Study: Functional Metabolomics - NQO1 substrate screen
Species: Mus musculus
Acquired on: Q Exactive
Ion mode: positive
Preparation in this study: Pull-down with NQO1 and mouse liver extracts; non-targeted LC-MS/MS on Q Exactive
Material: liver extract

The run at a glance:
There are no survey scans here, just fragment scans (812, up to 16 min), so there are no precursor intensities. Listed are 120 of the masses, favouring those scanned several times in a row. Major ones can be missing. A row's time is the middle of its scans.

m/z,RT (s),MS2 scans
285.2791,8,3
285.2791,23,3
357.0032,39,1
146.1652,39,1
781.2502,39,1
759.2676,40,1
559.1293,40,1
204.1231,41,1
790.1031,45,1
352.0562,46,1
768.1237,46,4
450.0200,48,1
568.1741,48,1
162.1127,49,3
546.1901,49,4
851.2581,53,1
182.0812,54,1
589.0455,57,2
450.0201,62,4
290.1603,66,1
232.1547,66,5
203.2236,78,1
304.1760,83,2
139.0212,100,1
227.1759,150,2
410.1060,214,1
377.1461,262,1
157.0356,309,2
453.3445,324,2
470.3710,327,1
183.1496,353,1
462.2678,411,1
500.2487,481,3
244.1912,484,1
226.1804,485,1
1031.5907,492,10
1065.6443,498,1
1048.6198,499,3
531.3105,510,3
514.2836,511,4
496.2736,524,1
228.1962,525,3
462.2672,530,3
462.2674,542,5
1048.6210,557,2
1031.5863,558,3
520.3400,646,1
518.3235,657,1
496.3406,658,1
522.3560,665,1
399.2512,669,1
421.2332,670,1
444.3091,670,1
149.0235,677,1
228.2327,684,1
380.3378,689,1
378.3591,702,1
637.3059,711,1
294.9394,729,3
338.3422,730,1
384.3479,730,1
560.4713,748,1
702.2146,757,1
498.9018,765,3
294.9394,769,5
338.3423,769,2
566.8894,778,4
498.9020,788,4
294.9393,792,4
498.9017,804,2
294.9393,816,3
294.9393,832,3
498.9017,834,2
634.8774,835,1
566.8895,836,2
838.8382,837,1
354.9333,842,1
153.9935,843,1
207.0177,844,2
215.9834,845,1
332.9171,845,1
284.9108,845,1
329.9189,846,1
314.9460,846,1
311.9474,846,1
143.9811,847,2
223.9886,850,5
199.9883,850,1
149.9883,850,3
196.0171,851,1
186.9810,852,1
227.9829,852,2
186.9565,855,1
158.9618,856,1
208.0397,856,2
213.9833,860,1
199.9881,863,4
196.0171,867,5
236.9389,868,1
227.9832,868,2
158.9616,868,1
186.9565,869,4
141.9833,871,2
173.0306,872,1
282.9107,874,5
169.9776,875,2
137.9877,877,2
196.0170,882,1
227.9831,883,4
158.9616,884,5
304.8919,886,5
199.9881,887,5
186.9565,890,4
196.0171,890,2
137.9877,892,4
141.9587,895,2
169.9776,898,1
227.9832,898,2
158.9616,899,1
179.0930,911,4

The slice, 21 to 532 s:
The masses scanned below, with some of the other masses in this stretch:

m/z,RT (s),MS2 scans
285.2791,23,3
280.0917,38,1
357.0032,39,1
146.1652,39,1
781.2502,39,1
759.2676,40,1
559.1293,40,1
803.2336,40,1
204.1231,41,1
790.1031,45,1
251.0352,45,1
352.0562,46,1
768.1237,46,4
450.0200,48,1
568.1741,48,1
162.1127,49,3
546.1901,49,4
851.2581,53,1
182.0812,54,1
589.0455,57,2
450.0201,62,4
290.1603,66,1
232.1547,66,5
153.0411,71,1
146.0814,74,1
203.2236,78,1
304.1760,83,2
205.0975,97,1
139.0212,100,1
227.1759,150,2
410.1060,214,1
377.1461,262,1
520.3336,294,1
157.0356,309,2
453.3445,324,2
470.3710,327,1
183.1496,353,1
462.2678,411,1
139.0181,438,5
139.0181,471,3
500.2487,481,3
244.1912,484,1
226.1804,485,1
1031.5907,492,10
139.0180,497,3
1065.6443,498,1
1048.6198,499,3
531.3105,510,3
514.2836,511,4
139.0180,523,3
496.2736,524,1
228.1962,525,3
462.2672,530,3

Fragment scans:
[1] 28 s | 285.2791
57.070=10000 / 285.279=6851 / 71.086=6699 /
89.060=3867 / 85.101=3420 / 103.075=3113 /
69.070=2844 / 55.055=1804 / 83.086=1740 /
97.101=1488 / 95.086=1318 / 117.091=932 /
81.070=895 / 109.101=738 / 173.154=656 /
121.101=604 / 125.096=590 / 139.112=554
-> [M+H]+ of C18H36O2; probably stearic acid, CCCCCCCCCCCCCCCCCC(=O)O or a near isomer. Confidence 0.83.
Candidates for C18H36O2 [M+H]+, with the chance of each: stearic acid, CCCCCCCCCCCCCCCCCC(=O)O: 42%; ethyl hexadecanoate, CCCCCCCCCCCCCCCC(=O)OCC: 6%; other: 52%

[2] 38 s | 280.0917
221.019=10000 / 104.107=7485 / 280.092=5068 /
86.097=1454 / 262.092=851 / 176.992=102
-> Mass differences fit C3H9N to 221.019. [M+Na]+ of C8H20NO6P, probably Glycero-3-phosphocholine, C[N+](C)(C)CCOP(=O)([O-])OCC(O)CO. Confidence 0.83. Likely class: Glycerophospholipids.
Candidates for C8H20NO6P [M+Na]+, with the chance of each: Glycero-3-phosphocholine, C[N+](C)(C)CCOP(=O)([O-])OCC(O)CO: 83%; other: 17%

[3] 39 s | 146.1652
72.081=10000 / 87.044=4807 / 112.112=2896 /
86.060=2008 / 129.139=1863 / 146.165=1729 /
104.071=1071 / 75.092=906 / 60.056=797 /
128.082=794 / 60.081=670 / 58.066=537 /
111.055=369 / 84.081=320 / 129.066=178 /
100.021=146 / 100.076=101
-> Mass differences fit NH3 to 129.139. Fragments: 129.139 C7H17N2+, 75.092 C3H11N2+, 72.081 C4H10N+, 60.081 C3H10N+, 58.066 C3H8N+. [M+H]+ of C7H19N3, probably spermidine, NCCCCNCCCN. Confidence 0.87. Likely class: Organonitrogen compounds.
Candidates for C7H19N3 [M+H]+, with the chance of each: spermidine, NCCCCNCCCN: 87%; other: 13%

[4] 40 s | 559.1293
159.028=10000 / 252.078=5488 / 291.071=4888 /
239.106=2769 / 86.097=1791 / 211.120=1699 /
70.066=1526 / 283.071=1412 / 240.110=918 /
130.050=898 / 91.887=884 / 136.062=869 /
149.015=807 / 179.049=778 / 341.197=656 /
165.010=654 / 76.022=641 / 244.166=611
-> No confident formula. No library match.

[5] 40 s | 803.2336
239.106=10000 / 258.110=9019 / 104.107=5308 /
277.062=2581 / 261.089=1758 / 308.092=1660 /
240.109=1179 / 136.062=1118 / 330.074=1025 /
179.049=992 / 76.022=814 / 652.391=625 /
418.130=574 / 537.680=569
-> No confident formula. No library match.

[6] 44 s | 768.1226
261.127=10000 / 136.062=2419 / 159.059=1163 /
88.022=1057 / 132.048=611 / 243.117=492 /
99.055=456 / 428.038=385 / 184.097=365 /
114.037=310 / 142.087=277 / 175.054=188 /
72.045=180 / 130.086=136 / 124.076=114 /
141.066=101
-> Putatively Coenzyme a (C21H36N7O16P3S, [M+H]+): CC(C)(COP(=O)(O)OP(=O)(O)OCC1OC(n2cnc3c(N)ncnc32)C(O)C1OP(=O)(O)O)C(O)C(=O)NCCC(=O)NCCS

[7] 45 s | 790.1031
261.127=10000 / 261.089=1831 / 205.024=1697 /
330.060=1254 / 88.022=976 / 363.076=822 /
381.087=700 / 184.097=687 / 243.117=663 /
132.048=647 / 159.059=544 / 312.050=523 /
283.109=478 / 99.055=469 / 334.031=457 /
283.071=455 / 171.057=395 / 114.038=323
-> Comes out with scan 6, and the two masses fit one molecule, C21H36N7O16P3S, as [M+H]+ there and [M+Na]+ here. [M+Na]+ of C21H36N7O16P3S; best candidate, uncertain: Coenzyme a, CC(C)(COP(=O)(O)OP(=O)(O)OCC1OC(n2cnc3c(N)ncnc32)C(O)C1OP(=O)(O)O)C(O)C(=O)NCCC(=O)NCCS. Confidence 0.69.
Candidates for C21H36N7O16P3S [M+Na]+, with the chance of each: Coenzyme a, CC(C)(COP(=O)(O)OP(=O)(O)OCC1OC(n2cnc3c(N)ncnc32)C(O)C1OP(=O)(O)O)C(O)C(=O)NCCC(=O)NCCS: 69%; CC(C)(COP(=O)(O)OP(=O)(O)OCC1OC(n2cnc3c(N)ncnc32)C(OP(=O)(O)O)C1O)C(O)C(=O)NCCC(=O)NCCS: 3%; other: 28%

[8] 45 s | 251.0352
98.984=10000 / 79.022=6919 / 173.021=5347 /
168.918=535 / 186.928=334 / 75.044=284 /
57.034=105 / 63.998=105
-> Ranked ion formulas (unconfirmed): C10H12NaO4S+, score 0.28. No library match.

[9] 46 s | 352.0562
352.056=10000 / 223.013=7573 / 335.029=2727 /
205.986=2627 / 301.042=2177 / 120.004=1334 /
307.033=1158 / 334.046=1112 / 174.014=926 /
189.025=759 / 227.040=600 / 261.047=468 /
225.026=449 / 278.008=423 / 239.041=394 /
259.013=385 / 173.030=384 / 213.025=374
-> Mass differences fit NH3 to 335.029, H2O to 334.046, C5H7NO3 to 223.013. No confident formula. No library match.

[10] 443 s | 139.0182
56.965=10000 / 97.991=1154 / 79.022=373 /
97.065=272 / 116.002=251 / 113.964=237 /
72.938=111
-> Probably not a sample metabolite as such: calcium adduct ion, CaC4H7N2O+. A better scan would help confirm this. Confidence 0.91.

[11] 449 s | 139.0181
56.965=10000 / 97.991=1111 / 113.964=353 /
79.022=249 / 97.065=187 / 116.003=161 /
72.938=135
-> Probably not a sample metabolite as such: calcium adduct ion, CaC4H7N2O+. Confidence 0.92.

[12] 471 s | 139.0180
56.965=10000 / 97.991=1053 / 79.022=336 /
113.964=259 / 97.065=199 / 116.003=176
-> Probably not a sample metabolite as such: calcium adduct ion, CaC4H7N2O+. A better scan would help confirm this. Confidence 0.90.

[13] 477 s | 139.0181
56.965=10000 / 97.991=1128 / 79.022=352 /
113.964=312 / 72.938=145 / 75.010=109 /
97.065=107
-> Probably not a sample metabolite as such: calcium adduct ion, CaC4H7N2O+. Confidence 0.92.

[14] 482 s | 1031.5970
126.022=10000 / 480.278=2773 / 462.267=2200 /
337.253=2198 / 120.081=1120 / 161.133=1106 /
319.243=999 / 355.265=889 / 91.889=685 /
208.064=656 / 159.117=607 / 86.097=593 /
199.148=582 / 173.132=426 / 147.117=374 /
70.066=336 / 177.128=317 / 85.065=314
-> Composition C52H91N2O14S2+; not identified further. A better scan would help confirm this. Confidence 0.92.

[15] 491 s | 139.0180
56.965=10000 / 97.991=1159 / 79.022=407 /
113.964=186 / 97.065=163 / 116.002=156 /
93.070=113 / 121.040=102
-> Probably not a sample metabolite as such: calcium adduct ion, CaC4H7N2O+. Confidence 0.92.

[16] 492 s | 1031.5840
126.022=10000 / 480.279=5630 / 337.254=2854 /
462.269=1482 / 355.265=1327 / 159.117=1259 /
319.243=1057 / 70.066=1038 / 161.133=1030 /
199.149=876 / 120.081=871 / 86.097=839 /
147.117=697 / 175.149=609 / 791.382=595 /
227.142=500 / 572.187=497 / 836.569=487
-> No confident formula. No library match.

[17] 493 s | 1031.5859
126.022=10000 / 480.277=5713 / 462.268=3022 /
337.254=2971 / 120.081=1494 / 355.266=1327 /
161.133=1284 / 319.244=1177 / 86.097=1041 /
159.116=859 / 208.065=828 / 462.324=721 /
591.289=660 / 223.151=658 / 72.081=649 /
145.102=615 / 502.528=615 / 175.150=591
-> No confident formula. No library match.

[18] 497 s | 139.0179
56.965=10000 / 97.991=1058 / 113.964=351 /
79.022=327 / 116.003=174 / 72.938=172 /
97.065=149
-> Probably not a sample metabolite as such: calcium adduct ion, CaC4H7N2O+. A better scan would help confirm this. Confidence 0.90.

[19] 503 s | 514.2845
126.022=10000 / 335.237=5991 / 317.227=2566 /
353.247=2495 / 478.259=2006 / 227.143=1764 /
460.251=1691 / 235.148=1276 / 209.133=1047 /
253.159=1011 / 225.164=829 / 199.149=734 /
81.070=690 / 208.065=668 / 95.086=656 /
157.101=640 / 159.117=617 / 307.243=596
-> Peaks explained: 335.237 C24H31O+, 317.227 C24H29+, 126.022 C2H8NO3S+. [M+H]+ of C26H43NO7S; best candidate, uncertain: 7-oxo-taurodeoxycholate, CC(CCC(=O)NCCS(=O)(=O)O)C1CCC2C3C(=O)CC4CC(O)CCC4(C)C3CC(O)C12C. Confidence 0.53.
Candidates for C26H43NO7S [M+H]+, with the chance of each: 7-oxo-taurodeoxycholate, CC(CCC(=O)NCCS(=O)(=O)O)C1CCC2C3C(=O)CC4CC(O)CCC4(C)C3CC(O)C12C: 53%; other: 47%

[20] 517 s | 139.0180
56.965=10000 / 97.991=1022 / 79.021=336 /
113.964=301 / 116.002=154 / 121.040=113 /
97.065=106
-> Probably not a sample metabolite as such: calcium adduct ion, CaC4H7N2O+. A better scan would help confirm this. Confidence 0.90.

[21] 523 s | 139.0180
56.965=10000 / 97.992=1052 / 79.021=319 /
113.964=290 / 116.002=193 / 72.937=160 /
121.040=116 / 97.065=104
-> Probably not a sample metabolite as such: calcium adduct ion, CaC4H7N2O+. A better scan would help confirm this. Confidence 0.90.

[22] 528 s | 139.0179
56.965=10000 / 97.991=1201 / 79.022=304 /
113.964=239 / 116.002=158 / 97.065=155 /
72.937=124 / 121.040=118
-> Probably not a sample metabolite as such: calcium adduct ion, CaC4H7N2O+. Confidence 0.92.

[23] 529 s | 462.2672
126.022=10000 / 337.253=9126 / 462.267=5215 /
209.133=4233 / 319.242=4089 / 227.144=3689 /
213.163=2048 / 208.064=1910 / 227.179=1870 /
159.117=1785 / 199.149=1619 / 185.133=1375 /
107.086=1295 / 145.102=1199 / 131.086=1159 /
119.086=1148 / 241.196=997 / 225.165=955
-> Tentative composition C26H40NO4S+. Confidence 0.64.

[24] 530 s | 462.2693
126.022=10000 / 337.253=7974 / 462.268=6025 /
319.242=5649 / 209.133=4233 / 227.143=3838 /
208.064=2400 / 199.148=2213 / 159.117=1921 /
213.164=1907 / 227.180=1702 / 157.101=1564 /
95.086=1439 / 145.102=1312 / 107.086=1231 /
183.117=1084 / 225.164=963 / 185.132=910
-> Tentative composition C26H40NO4S+. Confidence 0.64.

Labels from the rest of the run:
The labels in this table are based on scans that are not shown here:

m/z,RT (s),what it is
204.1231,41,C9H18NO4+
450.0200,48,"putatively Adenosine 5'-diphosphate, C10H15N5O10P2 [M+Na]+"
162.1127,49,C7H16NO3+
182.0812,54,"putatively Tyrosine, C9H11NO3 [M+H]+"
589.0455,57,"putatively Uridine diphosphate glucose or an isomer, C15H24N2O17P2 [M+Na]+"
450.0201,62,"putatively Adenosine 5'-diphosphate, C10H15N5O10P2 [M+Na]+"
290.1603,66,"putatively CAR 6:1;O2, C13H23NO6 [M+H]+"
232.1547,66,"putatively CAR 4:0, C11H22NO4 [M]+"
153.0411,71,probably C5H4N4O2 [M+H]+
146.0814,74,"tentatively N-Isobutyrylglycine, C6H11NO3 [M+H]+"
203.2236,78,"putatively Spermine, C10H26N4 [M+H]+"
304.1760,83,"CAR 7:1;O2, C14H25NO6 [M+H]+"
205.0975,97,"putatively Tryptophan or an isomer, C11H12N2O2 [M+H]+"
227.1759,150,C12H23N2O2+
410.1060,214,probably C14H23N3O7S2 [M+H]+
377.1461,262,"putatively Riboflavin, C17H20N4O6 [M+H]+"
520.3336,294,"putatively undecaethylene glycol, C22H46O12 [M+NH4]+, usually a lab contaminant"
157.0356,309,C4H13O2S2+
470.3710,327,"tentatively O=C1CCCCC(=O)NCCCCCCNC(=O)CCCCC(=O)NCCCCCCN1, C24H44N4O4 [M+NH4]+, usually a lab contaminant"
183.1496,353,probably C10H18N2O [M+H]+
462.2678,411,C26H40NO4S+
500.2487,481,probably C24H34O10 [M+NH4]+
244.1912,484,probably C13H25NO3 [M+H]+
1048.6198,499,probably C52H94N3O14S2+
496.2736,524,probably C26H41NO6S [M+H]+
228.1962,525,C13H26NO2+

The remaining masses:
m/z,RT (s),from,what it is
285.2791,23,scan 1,"likely stearic acid or an isomer, C18H36O2 [M+H]+"
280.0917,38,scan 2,"likely Glycero-3-phosphocholine, C8H20NO6P [M+Na]+"
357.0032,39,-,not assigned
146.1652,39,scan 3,"likely spermidine, C7H19N3 [M+H]+"
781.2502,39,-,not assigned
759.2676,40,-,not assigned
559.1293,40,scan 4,not assigned
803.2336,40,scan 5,not assigned
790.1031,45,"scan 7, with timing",probably [M+Na]+ of the molecule that gives 768.1237 (putatively Coenzyme a)
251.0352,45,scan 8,not assigned
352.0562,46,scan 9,not assigned
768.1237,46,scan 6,"putatively Coenzyme a, C21H36N7O16P3S [M+H]+"
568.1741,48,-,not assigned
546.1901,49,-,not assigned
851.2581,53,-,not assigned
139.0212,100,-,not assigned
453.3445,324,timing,"probably [M+H]+ of the molecule that gives 470.3710 (tentatively O=C1CCCCC(=O)NCCCCCCNC(=O)CCCCC(=O)NCCCCCCN1), usually a lab contaminant"
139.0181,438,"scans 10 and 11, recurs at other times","probably a calcium adduct ion (perhaps background, or a peak's tail)"
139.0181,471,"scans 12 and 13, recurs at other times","probably a calcium adduct ion (perhaps background, or a peak's tail)"
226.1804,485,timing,probably [M+H-H2O]+ of the molecule that gives 244.1912 (C13H25NO3)
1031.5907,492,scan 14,probably C52H91N2O14S2+
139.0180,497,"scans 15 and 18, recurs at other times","probably a calcium adduct ion (perhaps background, or a peak's tail)"
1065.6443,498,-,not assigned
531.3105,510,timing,probably [M+NH4]+ of the molecule that gives 514.2836 (tentatively 7-oxo-taurodeoxycholate)
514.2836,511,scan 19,"tentatively 7-oxo-taurodeoxycholate, C26H43NO7S [M+H]+"
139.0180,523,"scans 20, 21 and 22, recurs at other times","probably a calcium adduct ion (perhaps background, or a peak's tail)"
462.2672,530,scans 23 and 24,tentatively C26H40NO4S+

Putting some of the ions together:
- At 46 s, 2 masses probably come from one molecule, putatively Coenzyme a (C21H36N7O16P3S): 768.1237 [M+H]+ and 790.1031 [M+Na]+.
- At 327 s, 2 masses probably come from one molecule, tentatively O=C1CCCCC(=O)NCCCCCCNC(=O)CCCCC(=O)NCCCCCCN1 (C24H44N4O4), usually a lab contaminant: 470.3710 [M+NH4]+ and 453.3445 [M+H]+.
- At 484 s, 2 masses probably come from one molecule, C13H25NO3: 244.1912 [M+H]+ and 226.1804 [M+H-H2O]+.
- At 511 s, 2 masses probably come from one molecule, tentatively 7-oxo-taurodeoxycholate (C26H43NO7S): 514.2836 [M+H]+ and 531.3105 [M+NH4]+.